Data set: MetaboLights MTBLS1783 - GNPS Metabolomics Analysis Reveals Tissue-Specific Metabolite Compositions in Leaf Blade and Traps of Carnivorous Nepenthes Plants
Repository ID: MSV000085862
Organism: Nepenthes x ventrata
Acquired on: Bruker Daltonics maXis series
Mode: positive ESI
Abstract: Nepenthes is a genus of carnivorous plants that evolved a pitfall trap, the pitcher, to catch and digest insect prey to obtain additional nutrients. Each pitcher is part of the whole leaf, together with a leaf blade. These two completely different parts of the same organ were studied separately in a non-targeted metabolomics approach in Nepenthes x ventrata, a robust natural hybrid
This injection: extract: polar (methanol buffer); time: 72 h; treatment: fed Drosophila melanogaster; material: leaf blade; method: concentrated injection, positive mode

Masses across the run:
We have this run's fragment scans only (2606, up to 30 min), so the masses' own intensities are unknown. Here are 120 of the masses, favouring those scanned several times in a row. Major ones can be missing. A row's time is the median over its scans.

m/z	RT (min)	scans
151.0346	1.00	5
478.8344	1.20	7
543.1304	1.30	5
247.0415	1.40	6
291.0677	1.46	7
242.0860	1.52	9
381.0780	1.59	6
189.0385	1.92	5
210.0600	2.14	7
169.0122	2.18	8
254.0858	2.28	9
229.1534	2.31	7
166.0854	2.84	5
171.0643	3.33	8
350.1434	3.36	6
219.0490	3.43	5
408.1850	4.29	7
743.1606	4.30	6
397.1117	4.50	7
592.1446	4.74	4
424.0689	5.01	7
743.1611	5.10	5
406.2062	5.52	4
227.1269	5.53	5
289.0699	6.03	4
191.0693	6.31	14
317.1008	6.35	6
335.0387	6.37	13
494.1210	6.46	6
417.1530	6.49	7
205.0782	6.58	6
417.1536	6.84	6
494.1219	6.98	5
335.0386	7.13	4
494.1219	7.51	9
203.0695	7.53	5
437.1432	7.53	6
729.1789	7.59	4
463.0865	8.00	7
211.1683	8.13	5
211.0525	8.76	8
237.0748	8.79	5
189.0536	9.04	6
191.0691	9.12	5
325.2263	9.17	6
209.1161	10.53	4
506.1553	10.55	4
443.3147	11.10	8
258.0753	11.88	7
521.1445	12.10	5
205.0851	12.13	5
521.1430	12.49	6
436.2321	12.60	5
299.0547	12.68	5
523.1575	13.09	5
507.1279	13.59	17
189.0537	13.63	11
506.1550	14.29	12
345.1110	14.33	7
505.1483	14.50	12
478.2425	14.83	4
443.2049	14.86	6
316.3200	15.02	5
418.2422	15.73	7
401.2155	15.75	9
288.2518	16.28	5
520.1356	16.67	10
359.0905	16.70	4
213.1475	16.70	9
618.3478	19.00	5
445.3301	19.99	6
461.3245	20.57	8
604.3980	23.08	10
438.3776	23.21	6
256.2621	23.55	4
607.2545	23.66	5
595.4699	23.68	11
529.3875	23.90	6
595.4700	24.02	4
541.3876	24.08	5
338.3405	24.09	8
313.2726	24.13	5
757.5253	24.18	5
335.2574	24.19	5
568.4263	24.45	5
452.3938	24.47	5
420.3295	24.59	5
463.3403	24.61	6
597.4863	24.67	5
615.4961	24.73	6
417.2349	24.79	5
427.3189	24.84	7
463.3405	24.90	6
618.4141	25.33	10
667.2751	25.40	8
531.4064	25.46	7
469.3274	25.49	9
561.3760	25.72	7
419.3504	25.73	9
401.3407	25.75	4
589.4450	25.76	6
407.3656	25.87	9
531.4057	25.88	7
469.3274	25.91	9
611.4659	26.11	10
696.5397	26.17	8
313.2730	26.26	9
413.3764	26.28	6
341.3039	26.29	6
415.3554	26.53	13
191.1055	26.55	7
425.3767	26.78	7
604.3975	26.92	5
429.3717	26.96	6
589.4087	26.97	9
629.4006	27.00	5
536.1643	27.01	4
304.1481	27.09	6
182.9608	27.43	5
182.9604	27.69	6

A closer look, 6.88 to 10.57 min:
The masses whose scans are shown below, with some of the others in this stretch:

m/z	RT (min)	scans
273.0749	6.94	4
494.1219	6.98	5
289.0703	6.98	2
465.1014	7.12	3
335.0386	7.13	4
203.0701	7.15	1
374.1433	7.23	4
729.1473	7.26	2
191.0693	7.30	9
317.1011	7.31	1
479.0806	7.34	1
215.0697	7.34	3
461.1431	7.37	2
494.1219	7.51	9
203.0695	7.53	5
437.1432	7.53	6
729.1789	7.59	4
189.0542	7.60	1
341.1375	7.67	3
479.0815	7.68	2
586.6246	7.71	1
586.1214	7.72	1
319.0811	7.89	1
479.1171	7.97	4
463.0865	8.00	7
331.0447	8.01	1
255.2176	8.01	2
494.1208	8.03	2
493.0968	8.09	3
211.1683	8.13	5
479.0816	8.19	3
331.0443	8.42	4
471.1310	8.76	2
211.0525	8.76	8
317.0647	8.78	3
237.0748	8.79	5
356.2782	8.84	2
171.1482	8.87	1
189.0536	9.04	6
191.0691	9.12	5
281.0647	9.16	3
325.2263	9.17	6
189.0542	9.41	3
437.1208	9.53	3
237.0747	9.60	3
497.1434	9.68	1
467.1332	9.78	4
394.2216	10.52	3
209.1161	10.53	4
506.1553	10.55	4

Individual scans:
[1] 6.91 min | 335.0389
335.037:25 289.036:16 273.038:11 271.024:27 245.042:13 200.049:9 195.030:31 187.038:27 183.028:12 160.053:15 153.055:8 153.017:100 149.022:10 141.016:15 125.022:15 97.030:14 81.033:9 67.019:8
Ion C15H11O9+, likely [M+H]+ of C15H10O9; structure open. This scan alone may not settle the call.
Possible structures for C15H10O9 [M+H]+ (probability): O=C(O)CC1OC(=O)C=C1c1oc2cc(O)cc(O)c2c(=O)c1O (0.10) | O=c1c(O)c(-c2cc(O)c(O)c(O)c2O)oc2cc(O)cc(O)c12 (in silico) (0.06) | 3,5,6,7,2',3',4'-Heptahydroxyflavone, O=c1c(O)c(-c2ccc(O)c(O)c2O)oc2cc(O)c(O)c(O)c12 (0.04) | Hibiscetin, O=c1c(O)c(-c2cc(O)c(O)c(O)c2)oc2c(O)c(O)cc(O)c12 (0.03) | O=c1c(O)c(-c2cc(O)c(O)c(O)c2)oc2cc(O)c(O)c(O)c12 (0.03) | something else (0.74)
Annotated peaks: 81.033: C5H5O+ | 149.022: C8H5O3+ | 153.017: C7H5O4+ | 183.028: C8H7O5+ | 187.038: C11H7O3+ | 273.038: C14H9O6+ (CH2O3 lost) | 335.037: precursor

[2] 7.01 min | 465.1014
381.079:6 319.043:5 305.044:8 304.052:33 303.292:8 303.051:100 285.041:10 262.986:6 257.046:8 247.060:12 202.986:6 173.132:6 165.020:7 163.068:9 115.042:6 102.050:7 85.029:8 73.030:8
Composition C21H21O12+; not identified further.

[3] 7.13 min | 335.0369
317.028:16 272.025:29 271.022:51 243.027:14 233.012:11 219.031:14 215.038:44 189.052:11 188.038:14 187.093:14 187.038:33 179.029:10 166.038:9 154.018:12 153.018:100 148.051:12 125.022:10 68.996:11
Composition C15H11O9+; not identified further. This scan alone may not settle the call.

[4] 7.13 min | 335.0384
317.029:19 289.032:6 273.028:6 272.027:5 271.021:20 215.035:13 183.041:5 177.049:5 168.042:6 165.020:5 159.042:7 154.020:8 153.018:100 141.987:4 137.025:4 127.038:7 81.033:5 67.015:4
Ion C15H11O9+, likely [M+H]+ of C15H10O9; structure open. This scan alone may not settle the call.
Annotated peaks: 81.033: C5H5O+ | 153.018: C7H5O4+ | 317.029: C15H9O8+ (H2O lost)

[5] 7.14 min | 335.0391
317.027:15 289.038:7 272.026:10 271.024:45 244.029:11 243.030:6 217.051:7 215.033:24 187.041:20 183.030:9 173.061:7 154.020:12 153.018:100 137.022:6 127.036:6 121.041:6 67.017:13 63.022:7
Composition C15H11O9+; not identified further. This scan alone may not settle the call.
Annotated peaks: 63.022: C5H3+ | 67.017: C4H3O+ | 153.018: C7H5O4+ | 215.033: C12H7O4+ | 317.027: C15H9O8+ (H2O lost)

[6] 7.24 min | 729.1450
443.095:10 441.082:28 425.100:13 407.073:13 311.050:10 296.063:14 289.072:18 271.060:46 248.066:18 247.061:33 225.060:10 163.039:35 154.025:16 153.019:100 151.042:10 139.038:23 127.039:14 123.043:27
Best ion formula, uncertain: C37H29O16+. This scan alone may not settle the call.
Annotated peaks: 123.043: C7H7O2+ | 127.039: C6H7O3+ | 139.038: C7H7O3+ | 163.039: C9H7O3+ | 225.060: C7H13O8+ | 248.066: C13H12O5+• | 271.060: C15H11O5+ | 425.100: C26H17O6+ | 441.082: C22H17O10+ | 443.095: C22H19O10+

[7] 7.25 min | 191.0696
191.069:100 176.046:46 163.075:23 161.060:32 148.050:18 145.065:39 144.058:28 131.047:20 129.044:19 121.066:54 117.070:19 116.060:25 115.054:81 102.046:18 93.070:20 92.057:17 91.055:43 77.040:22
Composition C11H11O3+; not identified further.

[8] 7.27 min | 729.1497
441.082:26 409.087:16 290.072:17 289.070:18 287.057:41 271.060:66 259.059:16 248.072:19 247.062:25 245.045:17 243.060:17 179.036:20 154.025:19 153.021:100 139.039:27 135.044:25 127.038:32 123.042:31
Fragments with one fitting formula: 139.039 C7H7O3+. No confident formula. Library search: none.

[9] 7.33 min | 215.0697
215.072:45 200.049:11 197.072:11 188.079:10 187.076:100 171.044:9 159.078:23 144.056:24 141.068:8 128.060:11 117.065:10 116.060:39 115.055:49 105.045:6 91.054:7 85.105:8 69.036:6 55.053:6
Composition C13H11O3+; not identified further. This scan alone may not settle the call.
Possible structures for C13H10O3 [M+H]+ (probability): 4,5'-Dimethylangelicin, Cc1cc2c(ccc3c(C)cc(=O)oc32)o1 (0.08) | anhydrobarakol, Cc1cc2cc(=O)cc3oc(C)cc(o1)c23 (0.05) | something else (0.87)
Annotated peaks: 91.054: C7H7+ | 115.055: C9H7+ | 144.056: C10H8O+• | 171.044: C11H7O2+ (C2H4O lost) | 187.076: C12H11O2+ (CO lost) | 215.072: precursor

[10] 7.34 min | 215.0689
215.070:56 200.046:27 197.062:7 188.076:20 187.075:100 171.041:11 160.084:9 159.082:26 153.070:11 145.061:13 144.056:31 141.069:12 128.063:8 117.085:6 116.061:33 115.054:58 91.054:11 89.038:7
Composition C13H11O3+; not identified further.
Annotated peaks: 89.038: C7H5+ | 91.054: C7H7+ | 115.054: C9H7+ | 141.069: C11H9+ (C2H2O3 lost) | 144.056: C10H8O+• | 153.070: C12H9+ (CH2O3 lost) | 187.075: C12H11O2+ (CO lost) | 200.046: C12H8O3+• | 215.070: precursor

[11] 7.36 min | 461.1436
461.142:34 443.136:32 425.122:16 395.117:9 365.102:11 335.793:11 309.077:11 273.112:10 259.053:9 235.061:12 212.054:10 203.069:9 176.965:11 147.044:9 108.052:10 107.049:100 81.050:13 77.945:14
Best ion formula, uncertain: C23H25O10+. This scan alone may not settle the call.
Annotated peaks: 107.049: C7H7O+ | 147.044: C9H7O2+ | 203.069: C12H11O3+ | 273.112: C16H17O4+ | 365.102: C21H17O6+ | 425.122: C23H21O8+ (2 H2O lost) | 461.142: precursor

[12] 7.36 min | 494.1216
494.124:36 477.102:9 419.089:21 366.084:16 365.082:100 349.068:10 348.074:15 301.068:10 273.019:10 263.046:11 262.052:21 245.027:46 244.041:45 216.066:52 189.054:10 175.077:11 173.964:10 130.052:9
Ion C21H24N3O9S+, likely [M+H]+ of C21H23N3O9S; structure open. Likely class: Carboxylic acids and derivatives. This scan alone may not settle the call.
Possible structures for C21H23N3O9S [M+H]+ (probability): CC1=C(SCC(NC(=O)CCC(N)C(=O)O)C(=O)NCC(=O)O)C(=O)c2c(O)cccc2C1=O (0.36) | something else (0.64)
Annotated peaks: 189.054: C11H9O3+ | 262.052: C13H12NO3S+ | 301.068: C20H13OS+ | 348.074: C13H18NO8S+ | 349.068: C12H17N2O8S+ | 365.082: C19H15N3O3S+• | 419.089: C19H19N2O7S+ (C2H5NO2 lost) | 494.124: precursor

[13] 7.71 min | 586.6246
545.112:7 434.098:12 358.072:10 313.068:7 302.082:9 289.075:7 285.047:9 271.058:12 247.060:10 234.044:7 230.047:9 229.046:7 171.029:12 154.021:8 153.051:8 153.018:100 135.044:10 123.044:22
Fragments with one fitting formula: 171.029 C7H7O5+, 123.044 C7H7O2+. No confident formula. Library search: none.

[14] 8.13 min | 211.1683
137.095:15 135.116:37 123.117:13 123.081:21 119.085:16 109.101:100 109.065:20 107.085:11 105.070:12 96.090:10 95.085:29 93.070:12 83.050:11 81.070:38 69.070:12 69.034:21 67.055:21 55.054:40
Composition C13H23O2+; not identified further.
Annotated peaks: 55.054: C4H7+ | 67.055: C5H7+ | 69.034: C4H5O+ | 69.070: C5H9+ | 81.070: C6H9+ | 83.050: C5H7O+ | 93.070: C7H9+ | 95.085: C7H11+ | 105.070: C8H9+ | 107.085: C8H11+ | 109.065: C7H9O+ | 109.101: C8H13+ | 123.081: C8H11O+ (C5H12O lost) | 123.117: C9H15+ (C4H8O2 lost) | 135.116: C10H15+ (C3H8O2 lost)

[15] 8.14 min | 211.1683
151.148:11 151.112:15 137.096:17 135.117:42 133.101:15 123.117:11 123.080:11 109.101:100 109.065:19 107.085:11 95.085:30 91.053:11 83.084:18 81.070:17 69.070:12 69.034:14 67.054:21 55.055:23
Composition C13H23O2+; not identified further.
Annotated peaks: 55.055: C4H7+ | 67.054: C5H7+ | 69.034: C4H5O+ | 69.070: C5H9+ | 81.070: C6H9+ | 91.053: C7H7+ | 95.085: C7H11+ | 107.085: C8H11+ | 109.065: C7H9O+ | 109.101: C8H13+ | 123.080: C8H11O+ (C5H12O lost) | 123.117: C9H15+ (C4H8O2 lost) | 133.101: C10H13+ | 135.117: C10H15+ (C3H8O2 lost) | 137.096: C9H13O+ (C4H10O lost) | 151.112: C10H15O+ (C3H8O lost) | 151.148: C11H19+ (C2H4O2 lost)

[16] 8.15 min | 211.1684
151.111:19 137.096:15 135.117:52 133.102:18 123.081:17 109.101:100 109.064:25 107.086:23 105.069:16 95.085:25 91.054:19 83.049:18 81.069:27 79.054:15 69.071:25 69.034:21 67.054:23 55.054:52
Ion C13H23O2+, likely [M+H]+ of C13H22O2; structure open.
Annotated peaks: 55.054: C4H7+ | 67.054: C5H7+ | 69.071: C5H9+ | 79.054: C6H7+ | 81.069: C6H9+ | 83.049: C5H7O+ | 91.054: C7H7+ | 95.085: C7H11+ | 105.069: C8H9+ | 107.086: C8H11+ | 109.064: C7H9O+ | 109.101: C8H13+ | 123.081: C8H11O+ (C5H12O lost) | 133.102: C10H13+ | 135.117: C10H15+ (C3H8O2 lost) | 137.096: C9H13O+ (C4H10O lost) | 151.111: C10H15O+ (C3H8O lost)

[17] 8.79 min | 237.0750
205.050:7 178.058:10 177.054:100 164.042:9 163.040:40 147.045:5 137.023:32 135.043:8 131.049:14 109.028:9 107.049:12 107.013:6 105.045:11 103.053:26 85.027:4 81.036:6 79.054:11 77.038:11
Ion C12H13O5+, likely [M+H]+ of C12H12O5; structure open.
Annotated peaks: 77.038: C6H5+ | 79.054: C6H7+ | 103.053: C8H7+ | 107.049: C7H7O+ | 109.028: C6H5O2+ | 131.049: C9H7O+ | 135.043: C8H7O2+ | 137.023: C7H5O3+ | 177.054: C10H9O3+ (C2H4O2 lost) | 205.050: C11H9O4+ (CH4O lost)

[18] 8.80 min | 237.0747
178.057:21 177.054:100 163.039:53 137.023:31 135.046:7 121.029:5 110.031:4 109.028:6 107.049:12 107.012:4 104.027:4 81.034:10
Ion C12H13O5+, likely [M+H]+ of C12H12O5; structure open.
Annotated peaks: 81.034: C5H5O+ | 107.049: C7H7O+ | 109.028: C6H5O2+ | 121.029: C7H5O2+ | 137.023: C7H5O3+ | 163.039: C9H7O3+ (C3H6O2 lost) | 177.054: C10H9O3+ (C2H4O2 lost)

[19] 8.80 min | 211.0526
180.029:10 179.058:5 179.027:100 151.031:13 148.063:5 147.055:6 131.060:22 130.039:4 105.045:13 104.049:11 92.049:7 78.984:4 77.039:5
Ion C9H11N2O2S+, likely [M+H]+ of C9H10N2O2S; structure open.
Annotated peaks: 77.039: C6H5+ | 92.049: C6H6N+ | 104.049: C7H6N+ | 105.045: C6H5N2+ | 131.060: C8H7N2+ (CH4O2S lost) | 147.055: C8H7N2O+ (CH4OS lost) | 179.027: C8H7N2OS+ (CH4O lost)

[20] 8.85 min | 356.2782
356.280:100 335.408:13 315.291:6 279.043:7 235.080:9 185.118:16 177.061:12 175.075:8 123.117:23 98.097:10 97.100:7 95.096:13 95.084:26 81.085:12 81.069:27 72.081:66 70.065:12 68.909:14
Ion C20H38NO4+, likely [M+H]+ of C20H37NO4; structure open.
Possible structures for C20H37NO4 [M+H]+ (probability): CN1C(C)(C)CC(OC(=O)CCCCCCCCC(=O)O)CC1(C)C (0.34) | COC(=O)CCCCCCCC(=O)OC1CC(C)(C)N(C)C(C)(C)C1 (0.33) | COC(=O)C(C)(C)CC(C)(C)C(=O)OC1CC(C)(C)N(C)C(C)(C)C1 (0.04) | something else (0.29)
Annotated peaks: 70.065: C4H8N+ | 72.081: C4H10N+ | 81.069: C6H9+ | 97.100: C7H13+ | 98.097: C6H12N+ | 123.117: C9H15+ | 175.075: C11H11O2+ | 356.280: precursor

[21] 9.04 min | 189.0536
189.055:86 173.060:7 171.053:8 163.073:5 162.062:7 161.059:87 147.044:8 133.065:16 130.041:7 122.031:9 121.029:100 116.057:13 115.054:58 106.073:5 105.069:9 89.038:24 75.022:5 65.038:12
Composition C11H9O3+; not identified further. Likely class: Naphthalenes.
Annotated peaks: 65.038: C5H5+ | 89.038: C7H5+ | 105.069: C8H9+ (C3O3 lost) | 115.054: C9H7+ (C2H2O3 lost) | 121.029: C7H5O2+ (C4H4O lost) | 133.065: C9H9O+ (C2O2 lost) | 147.044: C9H7O2+ (C2H2O lost) | 161.059: C10H9O2+ (CO lost) | 189.055: precursor

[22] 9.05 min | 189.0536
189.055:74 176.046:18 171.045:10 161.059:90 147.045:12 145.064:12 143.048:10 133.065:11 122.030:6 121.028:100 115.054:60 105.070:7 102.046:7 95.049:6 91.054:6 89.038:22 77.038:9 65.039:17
Level 3: C11H8O3 | [M+H]+ | Plumbagin or isomer | CC1=CC(=O)c2c(O)cccc2C1=O. (Benzenoids > Naphthalenes).
Annotated peaks: 115.054: C9H7+ (C2H2O3 lost) | 121.028: C7H5O2+ (C4H4O lost) | 133.065: C9H9O+ (C2O2 lost) | 143.048: C10H7O+ (CH2O2 lost) | 147.045: C9H7O2+ (C2H2O lost) | 161.059: C10H9O2+ (CO lost) | 171.045: C11H7O2+ (H2O lost) | 189.055: precursor

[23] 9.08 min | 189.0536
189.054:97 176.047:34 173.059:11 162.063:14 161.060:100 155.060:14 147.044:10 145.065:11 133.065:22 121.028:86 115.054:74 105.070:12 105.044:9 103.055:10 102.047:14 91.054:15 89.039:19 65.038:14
Composition C11H9O3+; not identified further.
Annotated peaks: 65.038: C5H5+ | 89.039: C7H5+ | 91.054: C7H7+ (C4H2O3 lost) | 102.047: C8H6+• | 105.070: C8H9+ (C3O3 lost) | 115.054: C9H7+ (C2H2O3 lost) | 121.028: C7H5O2+ (C4H4O lost) | 133.065: C9H9O+ (C2O2 lost) | 145.065: C10H9O+ (CO2 lost) | 147.044: C9H7O2+ (C2H2O lost) | 161.060: C10H9O2+ (CO lost) | 176.047: C10H8O3+• | 189.054: precursor

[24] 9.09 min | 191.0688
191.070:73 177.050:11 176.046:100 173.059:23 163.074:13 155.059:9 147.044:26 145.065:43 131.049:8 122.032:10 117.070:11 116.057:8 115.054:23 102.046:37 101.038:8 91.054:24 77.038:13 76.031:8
Composition C11H11O3+; not identified further.
Annotated peaks: 77.038: C6H5+ | 91.054: C7H7+ | 101.038: C8H5+ (C3H6O3 lost) | 102.046: C8H6+• | 115.054: C9H7+ (C2H4O3 lost) | 117.070: C9H9+ (C2H2O3 lost) | 131.049: C9H7O+ (C2H4O2 lost) | 145.065: C10H9O+ (CH2O2 lost) | 147.044: C9H7O2+ (C2H4O lost) | 173.059: C11H9O2+ (H2O lost) | 176.046: C10H8O3+• | 191.070: precursor

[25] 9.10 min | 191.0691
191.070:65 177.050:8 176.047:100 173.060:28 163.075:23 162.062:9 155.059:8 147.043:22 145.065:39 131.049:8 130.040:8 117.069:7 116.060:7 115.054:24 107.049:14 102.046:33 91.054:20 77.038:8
Ion C11H11O3+, likely [M+H]+ of C11H10O3; structure open.
Annotated peaks: 77.038: C6H5+ | 91.054: C7H7+ | 102.046: C8H6+• | 107.049: C7H7O+ (C4H4O2 lost) | 115.054: C9H7+ (C2H4O3 lost) | 117.069: C9H9+ (C2H2O3 lost) | 131.049: C9H7O+ (C2H4O2 lost) | 145.065: C10H9O+ (CH2O2 lost) | 147.043: C9H7O2+ (C2H4O lost) | 163.075: C10H11O2+ (CO lost) | 173.060: C11H9O2+ (H2O lost) | 176.047: C10H8O3+• | 191.070: precursor

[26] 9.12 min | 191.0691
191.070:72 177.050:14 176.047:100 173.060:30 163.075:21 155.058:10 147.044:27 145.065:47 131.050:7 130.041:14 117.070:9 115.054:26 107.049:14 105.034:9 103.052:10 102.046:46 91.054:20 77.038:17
Composition C11H11O3+; not identified further.
Annotated peaks: 77.038: C6H5+ | 91.054: C7H7+ | 102.046: C8H6+• | 105.034: C7H5O+ (C4H6O2 lost) | 107.049: C7H7O+ (C4H4O2 lost) | 115.054: C9H7+ (C2H4O3 lost) | 117.070: C9H9+ (C2H2O3 lost) | 130.041: C9H6O+• | 131.050: C9H7O+ (C2H4O2 lost) | 145.065: C10H9O+ (CH2O2 lost) | 147.044: C9H7O2+ (C2H4O lost) | 163.075: C10H11O2+ (CO lost) | 173.060: C11H9O2+ (H2O lost) | 176.047: C10H8O3+• | 191.070: precursor

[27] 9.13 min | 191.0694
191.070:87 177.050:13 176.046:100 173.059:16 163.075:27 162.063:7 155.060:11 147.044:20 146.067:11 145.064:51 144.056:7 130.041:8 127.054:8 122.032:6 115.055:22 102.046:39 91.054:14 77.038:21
Composition C11H11O3+; not identified further.
Annotated peaks: 77.038: C6H5+ | 91.054: C7H7+ | 102.046: C8H6+• | 115.055: C9H7+ (C2H4O3 lost) | 127.054: C10H7+ (CH2O2 + H2O lost) | 145.064: C10H9O+ (CH2O2 lost) | 147.044: C9H7O2+ (C2H4O lost) | 163.075: C10H11O2+ (CO lost) | 173.059: C11H9O2+ (H2O lost) | 176.046: C10H8O3+• | 191.070: precursor

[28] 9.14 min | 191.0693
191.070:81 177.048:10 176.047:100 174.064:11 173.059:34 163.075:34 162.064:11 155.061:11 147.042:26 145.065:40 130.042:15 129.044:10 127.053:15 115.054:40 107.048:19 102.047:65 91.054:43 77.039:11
Composition C11H11O3+; not identified further.
Annotated peaks: 77.039: C6H5+ | 91.054: C7H7+ | 102.047: C8H6+• | 107.048: C7H7O+ (C4H4O2 lost) | 115.054: C9H7+ (C2H4O3 lost) | 127.053: C10H7+ (CH2O2 + H2O lost) | 130.042: C9H6O+• | 145.065: C10H9O+ (CH2O2 lost) | 163.075: C10H11O2+ (CO lost) | 173.059: C11H9O2+ (H2O lost) | 176.047: C10H8O3+• | 191.070: precursor

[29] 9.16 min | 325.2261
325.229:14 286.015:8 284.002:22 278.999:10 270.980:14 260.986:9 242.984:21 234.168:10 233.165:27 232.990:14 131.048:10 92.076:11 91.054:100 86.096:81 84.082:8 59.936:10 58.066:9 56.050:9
Composition C21H29N2O+; not identified further.
Annotated peaks: 56.050: C3H6N+ | 58.066: C3H8N+ | 84.082: C5H10N+ | 86.096: C5H12N+ | 91.054: C7H7+ | 131.048: C9H7O+ | 325.229: precursor

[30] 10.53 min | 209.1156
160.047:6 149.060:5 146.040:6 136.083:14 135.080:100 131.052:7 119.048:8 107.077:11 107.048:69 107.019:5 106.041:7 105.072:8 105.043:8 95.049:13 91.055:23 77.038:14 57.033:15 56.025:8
Ion C12H17O3+, likely [M+H]+ of C12H16O3; structure open.
Annotated peaks: 57.033: C3H5O+ | 77.038: C6H5+ | 91.055: C7H7+ | 95.049: C6H7O+ | 107.048: C7H7O+ | 119.048: C8H7O+ (C4H10O2 lost) | 135.080: C9H11O+ (C3H6O2 lost) | 149.060: C9H9O2+ (C3H8O lost)

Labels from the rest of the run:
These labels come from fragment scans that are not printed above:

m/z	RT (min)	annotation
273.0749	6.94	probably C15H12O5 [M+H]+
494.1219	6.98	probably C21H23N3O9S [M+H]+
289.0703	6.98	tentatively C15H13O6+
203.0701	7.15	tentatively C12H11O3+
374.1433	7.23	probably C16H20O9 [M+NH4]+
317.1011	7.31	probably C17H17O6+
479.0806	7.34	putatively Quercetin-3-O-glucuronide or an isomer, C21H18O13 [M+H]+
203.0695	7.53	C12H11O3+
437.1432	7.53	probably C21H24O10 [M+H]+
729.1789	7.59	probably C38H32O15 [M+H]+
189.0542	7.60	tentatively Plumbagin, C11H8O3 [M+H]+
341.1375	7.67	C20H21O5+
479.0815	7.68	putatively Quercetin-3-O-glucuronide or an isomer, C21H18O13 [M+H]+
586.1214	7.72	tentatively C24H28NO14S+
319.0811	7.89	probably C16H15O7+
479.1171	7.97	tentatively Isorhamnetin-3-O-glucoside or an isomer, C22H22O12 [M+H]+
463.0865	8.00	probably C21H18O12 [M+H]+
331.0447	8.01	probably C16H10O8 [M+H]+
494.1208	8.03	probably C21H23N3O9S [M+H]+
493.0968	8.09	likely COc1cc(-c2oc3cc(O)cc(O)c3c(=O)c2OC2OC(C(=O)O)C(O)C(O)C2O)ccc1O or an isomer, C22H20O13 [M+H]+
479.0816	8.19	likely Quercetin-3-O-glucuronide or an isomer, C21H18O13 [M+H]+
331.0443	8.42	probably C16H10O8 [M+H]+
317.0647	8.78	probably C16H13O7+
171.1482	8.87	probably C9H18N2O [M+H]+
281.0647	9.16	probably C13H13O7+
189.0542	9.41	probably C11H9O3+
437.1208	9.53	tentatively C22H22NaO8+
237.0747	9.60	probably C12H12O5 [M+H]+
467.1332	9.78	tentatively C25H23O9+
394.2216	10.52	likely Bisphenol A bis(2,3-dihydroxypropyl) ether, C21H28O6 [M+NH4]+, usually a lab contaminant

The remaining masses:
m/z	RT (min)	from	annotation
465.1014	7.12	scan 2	probably C21H21O12+
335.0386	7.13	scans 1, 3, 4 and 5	probably C15H10O9 [M+H]+
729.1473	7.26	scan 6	tentatively C37H29O16+
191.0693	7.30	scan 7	probably C11H11O3+
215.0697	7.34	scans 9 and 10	probably C13H11O3+
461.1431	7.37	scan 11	tentatively C23H25O10+
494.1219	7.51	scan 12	probably C21H23N3O9S [M+H]+
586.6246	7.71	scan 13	unknown
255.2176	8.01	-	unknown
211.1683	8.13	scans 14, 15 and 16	probably C13H22O2 [M+H]+
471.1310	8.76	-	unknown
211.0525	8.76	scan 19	probably C9H10N2O2S [M+H]+
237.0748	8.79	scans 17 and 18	probably C12H12O5 [M+H]+
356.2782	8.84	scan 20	probably C20H37NO4 [M+H]+
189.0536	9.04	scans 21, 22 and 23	tentatively Plumbagin or an isomer, C11H8O3 [M+H]+
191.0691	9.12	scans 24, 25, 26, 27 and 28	probably C11H10O3 [M+H]+
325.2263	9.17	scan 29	C21H29N2O+
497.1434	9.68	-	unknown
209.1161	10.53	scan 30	probably C12H16O3 [M+H]+
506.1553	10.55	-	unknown